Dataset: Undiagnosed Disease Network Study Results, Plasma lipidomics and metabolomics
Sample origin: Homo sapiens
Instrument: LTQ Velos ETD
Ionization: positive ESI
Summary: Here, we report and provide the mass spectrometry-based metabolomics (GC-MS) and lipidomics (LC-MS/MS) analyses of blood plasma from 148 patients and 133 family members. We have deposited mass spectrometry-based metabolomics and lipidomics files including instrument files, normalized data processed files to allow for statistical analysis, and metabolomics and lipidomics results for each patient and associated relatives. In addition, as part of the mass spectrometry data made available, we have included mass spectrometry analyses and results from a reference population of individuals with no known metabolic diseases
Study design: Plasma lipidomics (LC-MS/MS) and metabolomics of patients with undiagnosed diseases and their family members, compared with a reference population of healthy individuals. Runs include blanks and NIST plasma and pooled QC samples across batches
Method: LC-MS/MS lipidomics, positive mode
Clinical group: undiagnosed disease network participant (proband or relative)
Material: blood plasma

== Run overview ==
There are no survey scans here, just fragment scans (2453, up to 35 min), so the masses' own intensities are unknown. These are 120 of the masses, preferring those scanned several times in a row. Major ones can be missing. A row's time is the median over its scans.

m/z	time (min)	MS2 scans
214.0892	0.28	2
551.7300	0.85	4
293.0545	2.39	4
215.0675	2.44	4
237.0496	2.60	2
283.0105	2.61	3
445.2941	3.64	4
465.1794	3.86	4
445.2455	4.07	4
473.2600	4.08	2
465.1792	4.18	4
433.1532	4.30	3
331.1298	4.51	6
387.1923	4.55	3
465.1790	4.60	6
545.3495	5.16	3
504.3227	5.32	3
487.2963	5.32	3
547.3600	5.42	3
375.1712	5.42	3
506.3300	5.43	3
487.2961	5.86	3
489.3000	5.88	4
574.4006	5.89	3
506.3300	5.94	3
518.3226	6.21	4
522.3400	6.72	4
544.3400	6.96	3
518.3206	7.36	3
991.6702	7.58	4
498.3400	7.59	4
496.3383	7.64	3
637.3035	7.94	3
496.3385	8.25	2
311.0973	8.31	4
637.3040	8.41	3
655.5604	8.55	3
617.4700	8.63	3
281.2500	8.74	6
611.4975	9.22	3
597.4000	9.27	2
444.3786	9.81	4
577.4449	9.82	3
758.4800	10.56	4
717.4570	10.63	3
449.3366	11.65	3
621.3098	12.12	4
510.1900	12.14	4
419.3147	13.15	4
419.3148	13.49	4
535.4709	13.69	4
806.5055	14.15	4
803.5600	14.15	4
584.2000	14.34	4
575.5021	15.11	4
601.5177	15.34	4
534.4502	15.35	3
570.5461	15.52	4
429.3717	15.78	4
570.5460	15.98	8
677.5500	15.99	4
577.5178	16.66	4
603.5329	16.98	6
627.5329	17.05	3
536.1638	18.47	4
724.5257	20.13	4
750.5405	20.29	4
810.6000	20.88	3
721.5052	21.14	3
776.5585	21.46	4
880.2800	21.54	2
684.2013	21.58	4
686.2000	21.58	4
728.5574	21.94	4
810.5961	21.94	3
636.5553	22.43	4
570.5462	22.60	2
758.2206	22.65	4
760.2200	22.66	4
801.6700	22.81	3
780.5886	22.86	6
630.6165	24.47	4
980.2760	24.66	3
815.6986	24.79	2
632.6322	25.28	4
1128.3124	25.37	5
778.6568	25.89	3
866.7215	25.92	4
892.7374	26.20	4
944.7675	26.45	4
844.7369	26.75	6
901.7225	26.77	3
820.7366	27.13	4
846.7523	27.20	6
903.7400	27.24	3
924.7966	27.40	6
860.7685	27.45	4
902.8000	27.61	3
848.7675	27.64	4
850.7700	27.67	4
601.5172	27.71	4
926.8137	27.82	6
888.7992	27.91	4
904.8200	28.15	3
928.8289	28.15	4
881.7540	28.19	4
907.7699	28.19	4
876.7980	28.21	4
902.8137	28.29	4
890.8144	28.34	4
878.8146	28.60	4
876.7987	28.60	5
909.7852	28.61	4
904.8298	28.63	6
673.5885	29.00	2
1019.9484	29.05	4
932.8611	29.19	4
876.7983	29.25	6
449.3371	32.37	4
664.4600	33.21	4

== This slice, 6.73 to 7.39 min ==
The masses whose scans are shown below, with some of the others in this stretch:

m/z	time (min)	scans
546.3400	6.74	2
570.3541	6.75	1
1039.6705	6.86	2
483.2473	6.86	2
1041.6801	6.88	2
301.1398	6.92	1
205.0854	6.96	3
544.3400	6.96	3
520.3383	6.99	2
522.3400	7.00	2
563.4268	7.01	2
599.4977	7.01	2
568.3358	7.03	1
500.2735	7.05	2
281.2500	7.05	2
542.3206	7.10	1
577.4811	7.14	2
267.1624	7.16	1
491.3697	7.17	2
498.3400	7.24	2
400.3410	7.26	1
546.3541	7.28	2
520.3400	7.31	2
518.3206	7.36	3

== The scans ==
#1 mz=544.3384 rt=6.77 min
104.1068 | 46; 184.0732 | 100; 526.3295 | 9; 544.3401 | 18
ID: Fragments are those of a lysophosphatidylcholine. Mass fits LPC 20:4, C28H50NO7P, as [M+H]+. The chain is known only by its carbons and double bonds.
Annotated peaks:
  544.3401 precursor
  526.3295 C28H49NO6P+
  184.0732 C5H15NO4P+
  104.1068 C5H14NO+

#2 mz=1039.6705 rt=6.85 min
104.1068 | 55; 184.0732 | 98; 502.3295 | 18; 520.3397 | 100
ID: Ion formula probably C52H101N2O14P2+. Class: Glycerophospholipids.
Annotated peaks:
  184.0732 C5H15NO4P+
  104.1068 C5H14NO+

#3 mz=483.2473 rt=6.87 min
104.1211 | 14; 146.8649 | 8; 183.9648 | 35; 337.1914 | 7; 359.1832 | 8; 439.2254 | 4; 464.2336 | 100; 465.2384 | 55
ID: Ion formula probably C23H41NaO7P+. Another ion of the same compound would help confirm this.

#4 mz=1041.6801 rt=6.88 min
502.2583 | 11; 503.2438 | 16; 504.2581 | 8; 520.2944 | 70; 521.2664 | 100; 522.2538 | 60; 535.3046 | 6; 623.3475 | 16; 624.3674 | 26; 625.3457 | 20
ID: Ion formula probably C52H101N2O14P2+. The selected precursor is its M+2 isotope peak.

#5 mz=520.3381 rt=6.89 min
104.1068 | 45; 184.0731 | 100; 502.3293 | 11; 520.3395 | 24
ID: Level 3: LPC 18:2 | C26H50NO7P | [M+H]+.
Annotated peaks:
  520.3395 precursor
  502.3293 C26H49NO6P+
  184.0731 C5H15NO4P+
  104.1068 C5H14NO+

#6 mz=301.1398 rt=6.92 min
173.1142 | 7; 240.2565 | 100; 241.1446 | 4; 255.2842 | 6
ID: Composition C16H22NaO4+; not identified further. Another ion of the same compound would help confirm this.

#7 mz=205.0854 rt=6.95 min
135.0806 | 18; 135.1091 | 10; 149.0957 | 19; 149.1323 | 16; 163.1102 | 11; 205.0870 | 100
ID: Composition C12H13O3+; not identified further.
Ranked candidates for C12H12O3 [M+H]+:
  6-hydroxy-2,3,7-trimethyl-1-benzofuran-5-carbaldehyde, Cc1oc2c(C)c(O)c(C=O)cc2c1C, p=7%
  4-ethyl-7-hydroxy-6-methylchromen-2-one, CCc1cc(=O)oc2cc(O)c(C)cc12, p=5%
  3,5,6-trimethylbenzene-1,2,4-tricarbaldehyde, Cc1c(C)c(C=O)c(C=O)c(C)c1C=O, p=4%
  7-methoxy-4,5-dimethylchromen-2-one, COc1cc(C)c2c(C)cc(=O)oc2c1, p=3%
  something else, p=81%
Annotated peaks:
  205.0870 precursor
  149.0957 C10H13O+
  135.0806 C9H11O+

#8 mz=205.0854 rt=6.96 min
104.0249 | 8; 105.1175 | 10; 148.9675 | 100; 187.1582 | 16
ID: Composition C12H13O3+; not identified further. A better scan would help confirm this. Some main peaks are unassigned, so the spectrum may be mixed.

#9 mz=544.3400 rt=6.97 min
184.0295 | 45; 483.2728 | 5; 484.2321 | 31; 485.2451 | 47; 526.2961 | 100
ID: Composition C28H51NO7P+; not identified further. A better scan would help confirm this. Some main peaks are unassigned, so the spectrum may be mixed.

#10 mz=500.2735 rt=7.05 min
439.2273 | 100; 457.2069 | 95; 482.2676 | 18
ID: Composition C23H44NNaO7P+; not identified further. A better scan would help confirm this. Some main peaks are unassigned, so the spectrum may be mixed.

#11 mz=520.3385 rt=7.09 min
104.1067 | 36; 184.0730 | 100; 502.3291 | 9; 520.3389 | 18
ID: Lipid: LPC 18:2 (C26H50NO7P, [M+H]+).
Annotated peaks:
  520.3389 precursor
  502.3291 C26H49NO6P+
  184.0730 C5H15NO4P+
  104.1067 C5H14NO+

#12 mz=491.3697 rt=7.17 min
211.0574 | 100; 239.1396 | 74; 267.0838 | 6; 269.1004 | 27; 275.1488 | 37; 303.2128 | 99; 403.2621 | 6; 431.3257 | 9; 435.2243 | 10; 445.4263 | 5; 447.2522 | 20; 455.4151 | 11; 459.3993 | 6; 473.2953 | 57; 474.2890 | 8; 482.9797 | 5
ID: Ion formula probably C28H52NaO5+. Another ion of the same compound would help confirm this.

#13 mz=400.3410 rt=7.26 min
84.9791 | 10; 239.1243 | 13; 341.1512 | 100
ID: Composition C23H46NO4+; not identified further. A better scan would help confirm this. Some main peaks are unassigned, so the spectrum may be mixed.

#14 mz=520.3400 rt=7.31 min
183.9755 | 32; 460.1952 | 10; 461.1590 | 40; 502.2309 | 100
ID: Composition C26H51NO7P+; not identified further. A better scan would help confirm this. Some main peaks are unassigned, so the spectrum may be mixed.

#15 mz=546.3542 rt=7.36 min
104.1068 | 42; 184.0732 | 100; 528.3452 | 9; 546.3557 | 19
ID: Level 3: LPC 20:3 | C28H52NO7P | [M+H]+.
Annotated peaks:
  546.3557 precursor
  528.3452 C28H51NO6P+
  184.0732 C5H15NO4P+
  104.1068 C5H14NO+

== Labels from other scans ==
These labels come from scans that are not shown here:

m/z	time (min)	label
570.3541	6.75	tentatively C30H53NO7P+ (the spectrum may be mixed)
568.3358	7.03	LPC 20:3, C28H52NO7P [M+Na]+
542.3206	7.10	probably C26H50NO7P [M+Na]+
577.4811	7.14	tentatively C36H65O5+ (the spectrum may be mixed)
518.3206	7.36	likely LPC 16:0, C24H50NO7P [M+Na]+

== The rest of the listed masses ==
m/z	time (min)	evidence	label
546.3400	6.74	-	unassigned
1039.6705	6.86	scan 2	tentatively C52H101N2O14P2+
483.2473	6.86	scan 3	tentatively C23H41NaO7P+
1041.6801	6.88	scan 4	perhaps an isotope peak of C52H101N2O14P2+
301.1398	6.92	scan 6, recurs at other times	probably C16H22NaO4+ (perhaps background, or a peak's tail)
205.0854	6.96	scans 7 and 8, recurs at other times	C12H13O3+ (perhaps background, or a peak's tail)
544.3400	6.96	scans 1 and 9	LPC 20:4, C28H50NO7P [M+H]+
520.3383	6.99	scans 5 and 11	LPC 18:2, C26H50NO7P [M+H]+
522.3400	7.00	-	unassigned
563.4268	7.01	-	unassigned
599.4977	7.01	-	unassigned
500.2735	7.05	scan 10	probably C23H44NNaO7P+ (the spectrum may be mixed)
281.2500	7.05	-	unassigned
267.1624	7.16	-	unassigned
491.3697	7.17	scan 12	tentatively C28H52NaO5+
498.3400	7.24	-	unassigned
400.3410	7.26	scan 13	probably C23H46NO4+ (the spectrum may be mixed)
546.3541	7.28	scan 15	LPC 20:3, C28H52NO7P [M+H]+
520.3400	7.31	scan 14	probably C26H51NO7P+ (the spectrum may be mixed)